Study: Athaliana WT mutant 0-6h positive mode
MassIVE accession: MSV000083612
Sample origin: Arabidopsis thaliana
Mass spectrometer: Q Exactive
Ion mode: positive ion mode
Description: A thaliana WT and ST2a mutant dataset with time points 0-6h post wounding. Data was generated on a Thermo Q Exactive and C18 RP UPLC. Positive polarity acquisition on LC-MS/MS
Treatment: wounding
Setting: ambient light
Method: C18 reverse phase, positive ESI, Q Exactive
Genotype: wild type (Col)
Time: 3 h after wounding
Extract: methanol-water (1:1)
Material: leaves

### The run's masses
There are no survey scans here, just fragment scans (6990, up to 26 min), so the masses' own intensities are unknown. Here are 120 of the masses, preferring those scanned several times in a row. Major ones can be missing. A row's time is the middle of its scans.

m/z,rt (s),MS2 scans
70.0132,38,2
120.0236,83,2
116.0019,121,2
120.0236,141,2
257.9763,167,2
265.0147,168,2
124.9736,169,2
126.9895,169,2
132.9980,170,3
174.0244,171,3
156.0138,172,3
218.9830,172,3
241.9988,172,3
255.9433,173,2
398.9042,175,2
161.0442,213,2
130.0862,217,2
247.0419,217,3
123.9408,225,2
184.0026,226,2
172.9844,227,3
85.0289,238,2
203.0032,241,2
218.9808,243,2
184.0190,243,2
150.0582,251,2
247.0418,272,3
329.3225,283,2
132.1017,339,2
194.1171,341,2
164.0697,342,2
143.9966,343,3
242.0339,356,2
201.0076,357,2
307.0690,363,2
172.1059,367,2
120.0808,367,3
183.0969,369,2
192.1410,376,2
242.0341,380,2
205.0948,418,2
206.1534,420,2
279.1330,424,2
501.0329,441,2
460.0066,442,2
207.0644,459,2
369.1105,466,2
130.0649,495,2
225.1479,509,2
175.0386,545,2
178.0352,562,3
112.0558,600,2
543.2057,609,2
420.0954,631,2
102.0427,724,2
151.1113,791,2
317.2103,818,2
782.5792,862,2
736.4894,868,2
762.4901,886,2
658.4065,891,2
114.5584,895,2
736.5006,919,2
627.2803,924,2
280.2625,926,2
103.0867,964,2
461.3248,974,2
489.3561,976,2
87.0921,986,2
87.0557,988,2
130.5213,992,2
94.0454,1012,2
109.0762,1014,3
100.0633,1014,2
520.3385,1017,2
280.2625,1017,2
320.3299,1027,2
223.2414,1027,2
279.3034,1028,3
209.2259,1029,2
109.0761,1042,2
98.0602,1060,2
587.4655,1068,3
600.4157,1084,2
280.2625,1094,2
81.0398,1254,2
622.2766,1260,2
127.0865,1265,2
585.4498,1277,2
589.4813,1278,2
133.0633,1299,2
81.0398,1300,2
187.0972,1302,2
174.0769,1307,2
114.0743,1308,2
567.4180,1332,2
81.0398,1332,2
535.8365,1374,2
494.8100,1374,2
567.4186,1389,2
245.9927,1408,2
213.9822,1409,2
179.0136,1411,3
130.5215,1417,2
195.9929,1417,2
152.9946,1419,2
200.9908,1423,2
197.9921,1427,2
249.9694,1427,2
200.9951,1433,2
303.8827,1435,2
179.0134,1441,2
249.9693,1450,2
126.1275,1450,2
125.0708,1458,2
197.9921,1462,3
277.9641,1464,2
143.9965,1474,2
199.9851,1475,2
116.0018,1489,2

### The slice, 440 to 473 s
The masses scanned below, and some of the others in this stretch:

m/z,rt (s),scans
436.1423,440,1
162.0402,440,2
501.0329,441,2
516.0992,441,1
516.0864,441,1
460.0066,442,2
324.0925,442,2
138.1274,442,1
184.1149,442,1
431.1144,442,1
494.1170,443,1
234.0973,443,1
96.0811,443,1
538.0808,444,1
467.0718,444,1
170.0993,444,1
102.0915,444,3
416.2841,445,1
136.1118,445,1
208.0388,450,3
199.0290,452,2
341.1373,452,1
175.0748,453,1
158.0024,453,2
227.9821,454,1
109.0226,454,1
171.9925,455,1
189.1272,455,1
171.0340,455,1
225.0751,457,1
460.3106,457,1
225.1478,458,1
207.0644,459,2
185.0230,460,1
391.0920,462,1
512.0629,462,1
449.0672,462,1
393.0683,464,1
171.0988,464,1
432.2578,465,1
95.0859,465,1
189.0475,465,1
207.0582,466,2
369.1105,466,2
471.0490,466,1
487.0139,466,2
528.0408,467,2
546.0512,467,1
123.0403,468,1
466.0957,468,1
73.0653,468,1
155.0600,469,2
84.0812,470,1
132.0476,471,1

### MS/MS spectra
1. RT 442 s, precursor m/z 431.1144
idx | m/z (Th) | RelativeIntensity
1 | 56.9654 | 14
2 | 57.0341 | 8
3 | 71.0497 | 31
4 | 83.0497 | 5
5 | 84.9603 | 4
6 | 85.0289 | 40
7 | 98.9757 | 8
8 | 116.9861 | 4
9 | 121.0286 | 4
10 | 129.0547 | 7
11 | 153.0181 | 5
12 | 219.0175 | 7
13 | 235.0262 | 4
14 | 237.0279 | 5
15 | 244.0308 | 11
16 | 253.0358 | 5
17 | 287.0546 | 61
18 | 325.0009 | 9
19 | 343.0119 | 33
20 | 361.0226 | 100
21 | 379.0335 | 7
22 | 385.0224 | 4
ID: Fragments with one fitting formula: 129.0547 C6H9O3+, 85.0289 C4H5O2+, 71.0497 C4H7O+, 57.0341 C3H5O+.

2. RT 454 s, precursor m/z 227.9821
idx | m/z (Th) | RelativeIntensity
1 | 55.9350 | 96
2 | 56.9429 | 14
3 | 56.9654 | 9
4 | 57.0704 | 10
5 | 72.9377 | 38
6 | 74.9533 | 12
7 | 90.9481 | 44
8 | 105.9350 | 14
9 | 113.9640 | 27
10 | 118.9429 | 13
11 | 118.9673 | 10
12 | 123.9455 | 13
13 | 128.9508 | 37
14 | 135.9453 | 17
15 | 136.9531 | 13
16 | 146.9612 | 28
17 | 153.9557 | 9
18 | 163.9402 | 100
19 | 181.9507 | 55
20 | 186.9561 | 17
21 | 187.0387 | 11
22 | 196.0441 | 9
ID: Reads as inorganic or metal-containing ion.

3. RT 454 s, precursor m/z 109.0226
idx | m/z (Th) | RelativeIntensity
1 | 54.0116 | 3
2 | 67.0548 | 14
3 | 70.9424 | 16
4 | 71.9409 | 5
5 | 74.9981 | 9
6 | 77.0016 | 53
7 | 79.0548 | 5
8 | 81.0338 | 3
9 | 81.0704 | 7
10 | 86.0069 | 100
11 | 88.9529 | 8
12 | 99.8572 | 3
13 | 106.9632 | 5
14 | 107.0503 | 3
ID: No annotation.

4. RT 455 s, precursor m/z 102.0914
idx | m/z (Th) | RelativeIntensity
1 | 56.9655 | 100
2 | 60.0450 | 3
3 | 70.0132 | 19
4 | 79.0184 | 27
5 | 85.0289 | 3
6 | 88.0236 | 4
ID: Best ion formula, uncertain: C5H12NO+. The call may need more than this one scan. Much of the strong signal is not assigned to this ion.

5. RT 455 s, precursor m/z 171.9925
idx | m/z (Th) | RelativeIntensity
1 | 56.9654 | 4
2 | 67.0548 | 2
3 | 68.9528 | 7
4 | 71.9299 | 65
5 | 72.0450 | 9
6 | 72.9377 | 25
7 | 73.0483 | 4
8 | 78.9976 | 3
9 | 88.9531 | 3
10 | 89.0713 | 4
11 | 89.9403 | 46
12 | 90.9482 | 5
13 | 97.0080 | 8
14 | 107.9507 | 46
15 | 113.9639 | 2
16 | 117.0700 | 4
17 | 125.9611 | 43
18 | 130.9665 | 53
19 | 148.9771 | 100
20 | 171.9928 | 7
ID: Reads as inorganic or metal-containing ion.

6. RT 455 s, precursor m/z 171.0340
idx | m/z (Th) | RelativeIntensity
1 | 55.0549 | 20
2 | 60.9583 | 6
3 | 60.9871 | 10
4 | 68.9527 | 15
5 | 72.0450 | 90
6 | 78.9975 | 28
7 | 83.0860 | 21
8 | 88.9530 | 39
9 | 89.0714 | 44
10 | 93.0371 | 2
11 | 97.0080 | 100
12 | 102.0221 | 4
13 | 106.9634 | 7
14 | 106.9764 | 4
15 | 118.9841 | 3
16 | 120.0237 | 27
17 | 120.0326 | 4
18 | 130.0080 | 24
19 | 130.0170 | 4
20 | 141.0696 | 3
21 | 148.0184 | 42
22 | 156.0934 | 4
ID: Fragments with one fitting formula: 55.0549 C4H7+.

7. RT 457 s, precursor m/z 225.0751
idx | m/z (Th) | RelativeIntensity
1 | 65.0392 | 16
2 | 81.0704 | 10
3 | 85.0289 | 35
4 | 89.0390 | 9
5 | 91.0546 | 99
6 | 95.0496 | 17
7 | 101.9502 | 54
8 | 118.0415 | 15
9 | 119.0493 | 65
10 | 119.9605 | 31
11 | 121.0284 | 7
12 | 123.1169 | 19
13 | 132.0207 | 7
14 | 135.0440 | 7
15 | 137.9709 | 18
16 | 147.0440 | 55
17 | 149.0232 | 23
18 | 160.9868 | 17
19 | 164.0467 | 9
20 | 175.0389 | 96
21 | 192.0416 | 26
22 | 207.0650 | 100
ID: Tentative: Sinapic acid (C11H12O5, [M+H]+), COc1cc(C=CC(=O)O)cc(OC)c1O, or a close isomer. Belongs to Phenylpropanoids and polyketides / Cinnamic acids and derivatives.
Peaks:
65.0392 C5H5+ loss of C6H8O5
89.0390 C7H5+ loss of C4H8O5
91.0546 C7H7+ loss of C4H6O5
95.0496 C6H7O+ loss of C5H6O4
118.0415 C8H6O+•
119.0493 C8H7O+ loss of C3H6O4
121.0284 C7H5O2+ loss of C4H8O3
135.0440 C8H7O2+ loss of C3H6O3
147.0440 C9H7O2+ loss of C2H6O3
149.0232 C8H5O3+ loss of C3H8O2
175.0389 C10H7O3+
192.0416 C10H8O4+•
207.0650 C11H11O4+ loss of H2O

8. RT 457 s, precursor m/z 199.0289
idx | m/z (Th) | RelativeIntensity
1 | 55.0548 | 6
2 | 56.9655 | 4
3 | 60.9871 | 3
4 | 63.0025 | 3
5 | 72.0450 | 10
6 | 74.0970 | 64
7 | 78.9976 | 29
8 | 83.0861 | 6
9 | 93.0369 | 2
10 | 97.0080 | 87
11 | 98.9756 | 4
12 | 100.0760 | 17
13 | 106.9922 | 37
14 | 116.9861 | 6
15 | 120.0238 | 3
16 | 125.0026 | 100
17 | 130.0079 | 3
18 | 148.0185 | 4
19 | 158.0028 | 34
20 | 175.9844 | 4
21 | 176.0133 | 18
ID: Fragments with one fitting formula: 72.0450 C3H6NO+, 55.0548 C4H7+.

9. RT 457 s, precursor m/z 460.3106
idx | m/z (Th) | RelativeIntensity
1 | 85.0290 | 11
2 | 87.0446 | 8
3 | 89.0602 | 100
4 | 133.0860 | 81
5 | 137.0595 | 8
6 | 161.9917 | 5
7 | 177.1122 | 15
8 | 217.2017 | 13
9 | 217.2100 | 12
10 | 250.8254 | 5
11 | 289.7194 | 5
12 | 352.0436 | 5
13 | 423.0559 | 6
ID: C20H46NO10+; most likely C20H42O10 as [M+NH4]+. No structure assigned. Likely class: Organooxygen compounds.
Peaks:
85.0290 C4H5O2+
87.0446 C4H7O2+
89.0602 C4H9O2+
133.0860 C6H13O3+
137.0595 C8H9O2+
177.1122 C8H17O4+
Candidates for C20H42O10 [M+NH4]+, with the chance of each:
OCCOCCOCCOCCOCCCCOCCOCCOCCOCCO (48%)
PEG-10EO, CCOCCOCCOCCOCCOCCOCCOCCOCCOCCO (8%)
other (44%)

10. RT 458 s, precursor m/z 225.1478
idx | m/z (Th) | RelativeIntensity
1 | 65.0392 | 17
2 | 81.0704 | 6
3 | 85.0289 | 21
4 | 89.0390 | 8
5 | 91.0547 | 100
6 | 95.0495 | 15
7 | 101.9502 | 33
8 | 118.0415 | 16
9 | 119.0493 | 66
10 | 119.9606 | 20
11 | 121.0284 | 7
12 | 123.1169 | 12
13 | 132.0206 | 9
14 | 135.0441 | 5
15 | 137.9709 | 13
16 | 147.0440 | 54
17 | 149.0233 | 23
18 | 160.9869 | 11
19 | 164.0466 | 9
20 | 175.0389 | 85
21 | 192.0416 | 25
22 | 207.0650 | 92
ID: Ion formula C13H21O3+; adduct and structure open. This ion alone may not settle the call. Much of the strong signal is not assigned to this ion.

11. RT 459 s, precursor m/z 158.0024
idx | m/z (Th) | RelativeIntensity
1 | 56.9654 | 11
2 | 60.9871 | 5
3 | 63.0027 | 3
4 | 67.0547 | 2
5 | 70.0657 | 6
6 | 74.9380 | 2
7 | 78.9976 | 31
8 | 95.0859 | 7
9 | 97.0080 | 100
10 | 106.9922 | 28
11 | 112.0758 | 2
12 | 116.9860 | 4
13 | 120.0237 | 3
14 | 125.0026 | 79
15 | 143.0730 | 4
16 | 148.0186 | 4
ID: No annotation.

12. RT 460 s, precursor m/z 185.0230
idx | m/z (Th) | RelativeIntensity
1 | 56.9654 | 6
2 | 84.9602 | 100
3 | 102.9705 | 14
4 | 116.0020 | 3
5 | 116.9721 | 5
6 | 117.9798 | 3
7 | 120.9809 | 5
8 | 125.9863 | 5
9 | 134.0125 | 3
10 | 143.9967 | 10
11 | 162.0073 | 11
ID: Likely calcium adduct ion: CaC5H9N2O3+.

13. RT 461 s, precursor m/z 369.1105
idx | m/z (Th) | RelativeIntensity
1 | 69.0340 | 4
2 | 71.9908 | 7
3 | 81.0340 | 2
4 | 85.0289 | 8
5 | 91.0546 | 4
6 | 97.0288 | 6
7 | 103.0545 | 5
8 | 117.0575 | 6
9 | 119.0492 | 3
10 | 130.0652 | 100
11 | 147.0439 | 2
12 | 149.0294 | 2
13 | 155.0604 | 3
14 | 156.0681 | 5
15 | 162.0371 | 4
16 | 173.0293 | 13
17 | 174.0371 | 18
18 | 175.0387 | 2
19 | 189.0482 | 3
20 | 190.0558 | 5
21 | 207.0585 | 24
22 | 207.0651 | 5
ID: [M+H]+ of C16H20N2O6S, probably 3-Indolylmethyldesulfoglucosinolate, OCC1OC(SC(Cc2c[nH]c3ccccc23)=NO)C(O)C(O)C1O.
Peaks:
71.9908 C2H2NS+
85.0289 C4H5O2+
97.0288 C5H5O2+
103.0545 C8H7+
130.0652 C9H8N+ indolylmethyl (quinolinium)
162.0371 C9H8NS+
173.0293 C10H7NS+•
174.0371 C10H8NS+ loss of C6H13NO6
207.0585 C10H11N2OS+ (*SC(Cc1c[nH]c2ccccc12)=NO)
207.0651 C11H11O4+ loss of C5H10N2O2S
Candidates for C16H20N2O6S [M+H]+, with the chance of each:
3-Indolylmethyldesulfoglucosinolate, OCC1OC(SC(Cc2c[nH]c3ccccc23)=NO)C(O)C(O)C1O (73%)
other (27%)

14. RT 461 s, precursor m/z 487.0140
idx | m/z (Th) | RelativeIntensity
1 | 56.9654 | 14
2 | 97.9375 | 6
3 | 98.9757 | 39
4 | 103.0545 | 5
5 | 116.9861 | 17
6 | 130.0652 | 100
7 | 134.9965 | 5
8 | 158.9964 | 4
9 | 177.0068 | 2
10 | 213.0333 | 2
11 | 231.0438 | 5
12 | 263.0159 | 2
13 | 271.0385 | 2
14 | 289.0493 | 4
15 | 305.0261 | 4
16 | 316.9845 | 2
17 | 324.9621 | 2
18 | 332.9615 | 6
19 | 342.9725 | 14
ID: Fragments with one fitting formula: 130.0652 C9H8N+, 103.0545 C8H7+.

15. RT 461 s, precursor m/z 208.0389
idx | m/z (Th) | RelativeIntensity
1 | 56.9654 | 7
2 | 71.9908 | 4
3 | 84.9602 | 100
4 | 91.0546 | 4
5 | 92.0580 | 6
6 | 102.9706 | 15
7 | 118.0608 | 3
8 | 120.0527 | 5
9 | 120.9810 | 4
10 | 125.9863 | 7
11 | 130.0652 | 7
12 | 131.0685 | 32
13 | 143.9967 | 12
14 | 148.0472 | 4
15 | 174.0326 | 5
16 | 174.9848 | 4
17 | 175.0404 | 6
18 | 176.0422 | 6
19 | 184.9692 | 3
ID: Likely calcium adduct ion: CaC7H10N3O2+.

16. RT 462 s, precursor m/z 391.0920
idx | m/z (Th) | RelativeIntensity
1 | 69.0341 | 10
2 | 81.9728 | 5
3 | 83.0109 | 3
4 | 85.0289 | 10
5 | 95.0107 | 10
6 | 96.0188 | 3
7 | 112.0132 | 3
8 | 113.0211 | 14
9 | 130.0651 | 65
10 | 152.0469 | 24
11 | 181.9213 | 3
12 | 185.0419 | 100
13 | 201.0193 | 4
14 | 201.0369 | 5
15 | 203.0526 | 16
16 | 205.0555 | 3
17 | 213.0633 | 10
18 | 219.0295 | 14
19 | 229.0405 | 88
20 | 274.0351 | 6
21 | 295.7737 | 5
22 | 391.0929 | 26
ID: Comes out with scan 13, and together they fit one molecule, C16H20N2O6S, as [M+H]+ there and [M+Na]+ here. [M+Na]+ of C16H20N2O6S; best candidate, uncertain: 3-Indolylmethyldesulfoglucosinolate, OCC1OC(SC(Cc2c[nH]c3ccccc23)=NO)C(O)C(O)C1O.
Peaks:
69.0341 C4H5O+
81.9728 CHNNaS+
85.0289 C4H5O2+
95.0107 C3H4NaO2+
113.0211 C3H6NaO3+
130.0651 C9H8N+
152.0469 C9H7NNa+
213.0633 C10H10N2NaO2+ loss of C6H10O4S
229.0405 C10H10N2NaOS+ loss of C6H10O5
391.0929 precursor
Candidates for C16H20N2O6S [M+Na]+, with the chance of each:
3-Indolylmethyldesulfoglucosinolate, OCC1OC(SC(Cc2c[nH]c3ccccc23)=NO)C(O)C(O)C1O (53%)
OCC1OC(ON=C(S)Cc2c[nH]c3ccccc23)C(O)C(O)C1O (in silico) (3%)
other (44%)

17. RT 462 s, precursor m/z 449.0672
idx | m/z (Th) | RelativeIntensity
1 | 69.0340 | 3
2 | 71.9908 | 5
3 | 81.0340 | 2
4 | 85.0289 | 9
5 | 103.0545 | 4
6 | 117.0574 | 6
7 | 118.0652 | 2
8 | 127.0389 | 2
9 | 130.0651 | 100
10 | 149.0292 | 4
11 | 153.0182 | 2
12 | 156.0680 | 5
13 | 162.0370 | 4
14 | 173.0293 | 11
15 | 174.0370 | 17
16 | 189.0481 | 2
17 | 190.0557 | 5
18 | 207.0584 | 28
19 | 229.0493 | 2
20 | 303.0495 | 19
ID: Neutral formula C16H20N2O9S2 ([M+H]+); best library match Indolylmethyl glucosinolate, SMILES O=S(=O)(O)ON=C(Cc1c[nH]c2ccccc12)SC1OC(CO)C(O)C(O)C1O. (Organooxygen compounds).
Peaks:
69.0340 C4H5O+
71.9908 C2H2NS+
81.0340 C5H5O+
85.0289 C4H5O2+
118.0652 C8H8N+ (*c1c[nH]c2ccccc12)
127.0389 C6H7O3+
130.0651 C9H8N+ indolylmethyl (quinolinium)
162.0370 C9H8NS+
174.0370 C10H8NS+
189.0481 C10H9N2S+
207.0584 C10H11N2OS+

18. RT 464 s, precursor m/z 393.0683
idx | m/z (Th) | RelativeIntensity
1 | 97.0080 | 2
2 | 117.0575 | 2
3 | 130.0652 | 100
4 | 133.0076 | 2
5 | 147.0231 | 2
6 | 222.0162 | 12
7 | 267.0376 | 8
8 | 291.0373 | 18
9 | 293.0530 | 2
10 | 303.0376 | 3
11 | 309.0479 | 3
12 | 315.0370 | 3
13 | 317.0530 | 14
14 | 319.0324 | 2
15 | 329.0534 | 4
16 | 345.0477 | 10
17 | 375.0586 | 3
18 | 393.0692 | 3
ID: Formula candidates: C13H18N2O10P+, score 0.83. Top candidate: [M+H]+ of C13H17N2O10P. Assuming C13H18N2O10P+: peaks explained: 329.0534 C12H14N2O7P+, 317.0530 C11H14N2O7P+, 291.0373 C9H12N2O7P+, 267.0376 C7H12N2O7P+, 222.0162 C6H9NO6P+, 130.0652 C9H8N+.

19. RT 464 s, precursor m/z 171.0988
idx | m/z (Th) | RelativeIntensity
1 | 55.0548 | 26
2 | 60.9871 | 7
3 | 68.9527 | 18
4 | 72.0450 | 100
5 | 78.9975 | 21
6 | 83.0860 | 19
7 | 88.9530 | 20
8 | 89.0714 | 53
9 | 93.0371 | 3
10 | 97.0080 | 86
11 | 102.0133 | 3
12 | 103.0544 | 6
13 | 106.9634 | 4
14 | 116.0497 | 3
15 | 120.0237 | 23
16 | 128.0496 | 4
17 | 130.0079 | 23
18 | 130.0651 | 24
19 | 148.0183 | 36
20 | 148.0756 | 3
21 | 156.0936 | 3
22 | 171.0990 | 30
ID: Unassigned.

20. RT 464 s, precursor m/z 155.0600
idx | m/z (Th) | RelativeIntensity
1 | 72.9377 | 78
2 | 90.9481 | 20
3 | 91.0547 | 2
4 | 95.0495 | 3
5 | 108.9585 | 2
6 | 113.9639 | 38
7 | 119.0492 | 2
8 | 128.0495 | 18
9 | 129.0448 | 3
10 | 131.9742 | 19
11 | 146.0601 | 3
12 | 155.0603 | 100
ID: Best ion formula, uncertain: C10H7N2+. May be an in-source fragment. Much of the strong signal is not assigned to this ion.

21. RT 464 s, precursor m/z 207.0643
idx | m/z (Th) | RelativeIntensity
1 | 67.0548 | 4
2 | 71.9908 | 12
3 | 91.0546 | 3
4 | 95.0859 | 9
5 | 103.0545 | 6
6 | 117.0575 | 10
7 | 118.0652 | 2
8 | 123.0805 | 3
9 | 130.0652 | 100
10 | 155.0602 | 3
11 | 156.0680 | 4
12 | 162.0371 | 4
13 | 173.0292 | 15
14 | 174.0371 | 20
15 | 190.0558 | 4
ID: Appears at about the same time as scan 7, and the two masses fit one molecule, C11H12O5, as [M+H]+ there and [M+H-H2O]+ here. The ion is then C11H11O4+.

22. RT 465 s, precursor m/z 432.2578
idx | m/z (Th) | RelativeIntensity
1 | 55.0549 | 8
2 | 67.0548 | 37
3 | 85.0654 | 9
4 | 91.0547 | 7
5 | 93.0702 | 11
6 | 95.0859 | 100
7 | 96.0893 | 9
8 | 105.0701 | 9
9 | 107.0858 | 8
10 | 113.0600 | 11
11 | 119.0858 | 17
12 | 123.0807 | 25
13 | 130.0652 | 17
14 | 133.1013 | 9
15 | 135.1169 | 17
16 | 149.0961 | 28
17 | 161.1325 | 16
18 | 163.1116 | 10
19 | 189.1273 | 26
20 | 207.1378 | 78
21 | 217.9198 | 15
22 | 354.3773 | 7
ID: C21H38NO8+; most likely C21H34O8 as [M+NH4]+. No structure assigned.
Peaks:
55.0549 C4H7+
67.0548 C5H7+
85.0654 C5H9O+
91.0547 C7H7+
93.0702 C7H9+
95.0859 C7H11+
105.0701 C8H9+
107.0858 C8H11+
113.0600 C6H9O2+
119.0858 C9H11+
123.0807 C8H11O+
133.1013 C10H13+
135.1169 C10H15+
149.0961 C10H13O+
161.1325 C12H17+
163.1116 C11H15O+
189.1273 C13H17O+
207.1378 C13H19O2+

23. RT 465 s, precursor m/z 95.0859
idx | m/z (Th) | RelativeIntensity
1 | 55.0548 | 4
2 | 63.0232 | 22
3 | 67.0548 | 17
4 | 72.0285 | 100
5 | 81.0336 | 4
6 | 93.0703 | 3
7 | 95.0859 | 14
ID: Mass differences fit C2H4 to 67.0548. Fragments with one fitting formula: 67.0548 C5H7+.

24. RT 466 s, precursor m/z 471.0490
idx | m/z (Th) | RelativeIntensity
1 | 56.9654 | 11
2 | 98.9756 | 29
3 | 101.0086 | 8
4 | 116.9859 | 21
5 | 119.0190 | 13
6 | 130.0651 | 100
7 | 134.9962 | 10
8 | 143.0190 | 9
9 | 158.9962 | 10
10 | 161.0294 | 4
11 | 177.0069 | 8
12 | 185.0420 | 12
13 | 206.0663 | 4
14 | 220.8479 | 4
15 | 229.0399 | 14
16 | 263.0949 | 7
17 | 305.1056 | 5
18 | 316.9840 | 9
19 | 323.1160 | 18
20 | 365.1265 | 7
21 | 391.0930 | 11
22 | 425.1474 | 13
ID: Comes out with scan 17, and together they fit one molecule, C16H20N2O9S2, as [M+H]+ there and [M+Na]+ here. Likely Indolylmethyl glucosinolate, O=S(=O)(O)ON=C(Cc1c[nH]c2ccccc12)SC1OC(CO)C(O)C(O)C1O or a close isomer (C16H20N2O9S2, [M+Na]+).
Peaks:
98.9756 H3O4S+
130.0651 C9H8N+
158.9962 C2H7O6S+
391.0930 C16H20N2NaO6S+ loss of SO3
Candidates for C16H20N2O9S2 [M+Na]+, with the chance of each:
Indolylmethyl glucosinolate, O=S(=O)(O)ON=C(Cc1c[nH]c2ccccc12)SC1OC(CO)C(O)C(O)C1O (11%)
O=S(=O)(O)ON=C(Cc1cc2ccccc2[nH]1)SC1OC(CO)C(O)C(O)C1O (5%)
other (84%)

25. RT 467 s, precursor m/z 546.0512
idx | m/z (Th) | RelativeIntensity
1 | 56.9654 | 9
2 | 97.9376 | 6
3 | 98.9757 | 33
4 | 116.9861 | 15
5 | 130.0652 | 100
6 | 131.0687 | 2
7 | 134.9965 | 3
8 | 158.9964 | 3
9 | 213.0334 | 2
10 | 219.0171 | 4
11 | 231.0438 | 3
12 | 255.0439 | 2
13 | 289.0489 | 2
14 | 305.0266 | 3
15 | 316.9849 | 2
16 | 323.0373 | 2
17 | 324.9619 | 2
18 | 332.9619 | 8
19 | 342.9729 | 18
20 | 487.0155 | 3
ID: Mass differences fit C8H13NO5 to 342.9729. Fragments with one fitting formula: 130.0652 C9H8N+.

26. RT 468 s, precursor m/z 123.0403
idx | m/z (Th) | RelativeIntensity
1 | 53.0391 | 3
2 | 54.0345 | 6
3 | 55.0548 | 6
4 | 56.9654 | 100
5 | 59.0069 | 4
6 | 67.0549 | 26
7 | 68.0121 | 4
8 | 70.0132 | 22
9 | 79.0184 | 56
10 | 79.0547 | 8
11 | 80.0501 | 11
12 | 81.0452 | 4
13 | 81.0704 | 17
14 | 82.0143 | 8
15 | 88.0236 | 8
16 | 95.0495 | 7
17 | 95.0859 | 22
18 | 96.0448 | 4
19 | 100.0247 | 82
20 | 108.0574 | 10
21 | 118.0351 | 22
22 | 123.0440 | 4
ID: Fragments with one fitting formula: 67.0549 C5H7+, 55.0548 C4H7+, 54.0345 C3H4N+.

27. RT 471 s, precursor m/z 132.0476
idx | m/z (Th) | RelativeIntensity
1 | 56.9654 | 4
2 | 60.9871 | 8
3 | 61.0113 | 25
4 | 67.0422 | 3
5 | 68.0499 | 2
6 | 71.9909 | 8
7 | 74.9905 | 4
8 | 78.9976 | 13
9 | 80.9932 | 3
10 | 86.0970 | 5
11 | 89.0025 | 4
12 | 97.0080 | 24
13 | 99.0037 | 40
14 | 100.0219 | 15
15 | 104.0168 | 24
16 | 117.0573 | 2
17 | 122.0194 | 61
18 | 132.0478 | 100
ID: Best ion formula, uncertain: C5H10NOS+.

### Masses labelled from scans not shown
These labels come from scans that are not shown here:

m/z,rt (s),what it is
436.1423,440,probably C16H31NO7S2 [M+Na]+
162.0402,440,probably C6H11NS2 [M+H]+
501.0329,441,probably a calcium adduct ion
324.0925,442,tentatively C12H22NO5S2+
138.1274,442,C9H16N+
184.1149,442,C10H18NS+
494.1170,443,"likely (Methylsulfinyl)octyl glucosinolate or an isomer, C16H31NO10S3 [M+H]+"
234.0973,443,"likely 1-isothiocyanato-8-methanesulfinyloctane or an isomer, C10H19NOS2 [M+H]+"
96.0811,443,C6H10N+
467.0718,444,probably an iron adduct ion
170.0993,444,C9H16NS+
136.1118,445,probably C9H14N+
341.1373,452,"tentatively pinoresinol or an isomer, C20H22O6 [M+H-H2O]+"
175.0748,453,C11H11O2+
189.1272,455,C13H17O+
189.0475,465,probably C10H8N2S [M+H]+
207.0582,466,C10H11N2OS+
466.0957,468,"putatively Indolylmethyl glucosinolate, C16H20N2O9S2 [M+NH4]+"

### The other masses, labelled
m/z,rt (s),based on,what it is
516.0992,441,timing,probably [M+Na]+ of the molecule that gives 494.1170 (likely (Methylsulfinyl)octyl glucosinolate or an isomer)
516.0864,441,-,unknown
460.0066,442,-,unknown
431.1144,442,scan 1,unknown
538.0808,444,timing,probably [M+2Na-H]+ of the molecule that gives 494.1170 (likely (Methylsulfinyl)octyl glucosinolate or an isomer)
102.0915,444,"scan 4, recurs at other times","tentatively C5H12NO+ (the spectrum may be mixed) (perhaps background, or a peak's tail)"
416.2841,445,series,"probably a PEG-type polymer or detergent, one of a series 44.026 Da apart in neutral mass"
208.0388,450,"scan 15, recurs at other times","probably a calcium adduct ion (perhaps background, or a peak's tail)"
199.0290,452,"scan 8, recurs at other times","unknown (perhaps background, or a peak's tail)"
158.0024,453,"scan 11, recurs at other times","unknown (perhaps background, or a peak's tail)"
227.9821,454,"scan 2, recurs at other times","probably an inorganic or metal-containing ion (perhaps background, or a peak's tail)"
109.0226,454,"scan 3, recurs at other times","unknown (perhaps background, or a peak's tail)"
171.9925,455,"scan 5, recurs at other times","probably an inorganic or metal-containing ion (perhaps background, or a peak's tail)"
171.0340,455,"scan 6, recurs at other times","unknown (perhaps background, or a peak's tail)"
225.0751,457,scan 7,"tentatively Sinapic acid or an isomer, C11H12O5 [M+H]+"
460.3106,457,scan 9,"probably C20H42O10 [M+NH4]+, in a PEG-type series, so probably a contaminant"
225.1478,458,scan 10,probably C13H21O3+ (the spectrum may be mixed)
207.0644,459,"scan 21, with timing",probably [M+H-H2O]+ of the molecule that gives 225.0751 (tentatively Sinapic acid or an isomer)
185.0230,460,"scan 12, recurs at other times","probably a calcium adduct ion (perhaps background, or a peak's tail)"
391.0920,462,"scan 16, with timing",probably [M+Na]+ of the molecule that gives 369.1105 (likely 3-Indolylmethyldesulfoglucosinolate)
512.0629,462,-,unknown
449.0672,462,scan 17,"putatively Indolylmethyl glucosinolate, C16H20N2O9S2 [M+H]+"
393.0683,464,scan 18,unknown
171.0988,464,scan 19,unknown
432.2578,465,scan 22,probably C21H34O8 [M+NH4]+
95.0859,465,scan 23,unknown
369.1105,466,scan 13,"likely 3-Indolylmethyldesulfoglucosinolate, C16H20N2O6S [M+H]+"
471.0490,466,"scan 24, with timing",probably [M+Na]+ of the molecule that gives 449.0672 (putatively Indolylmethyl glucosinolate)
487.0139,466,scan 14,unknown
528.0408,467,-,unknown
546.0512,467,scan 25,unknown
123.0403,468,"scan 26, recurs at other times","unknown (perhaps background, or a peak's tail)"
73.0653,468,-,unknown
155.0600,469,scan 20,tentatively C10H7N2+ (the spectrum may be mixed)
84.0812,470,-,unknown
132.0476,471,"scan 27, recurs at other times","tentatively C5H10NOS+ (perhaps background, or a peak's tail)"

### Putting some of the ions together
- At 443 s, 3 masses probably come from one molecule, likely (Methylsulfinyl)octyl glucosinolate or an isomer (C16H31NO10S3): 494.1170 [M+H]+, 516.0992 [M+Na]+ and 538.0808 [M+2Na-H]+.
- At 457 s, 2 masses probably come from one molecule, tentatively Sinapic acid or an isomer (C11H12O5): 225.0751 [M+H]+ and 207.0644 [M+H-H2O]+.
- At 462 s, 2 masses probably come from one molecule, putatively Indolylmethyl glucosinolate (C16H20N2O9S2): 449.0672 [M+H]+ and 471.0490 [M+Na]+.
- At 466 s, 2 masses probably come from one molecule, likely 3-Indolylmethyldesulfoglucosinolate (C16H20N2O6S): 369.1105 [M+H]+ and 391.0920 [M+Na]+.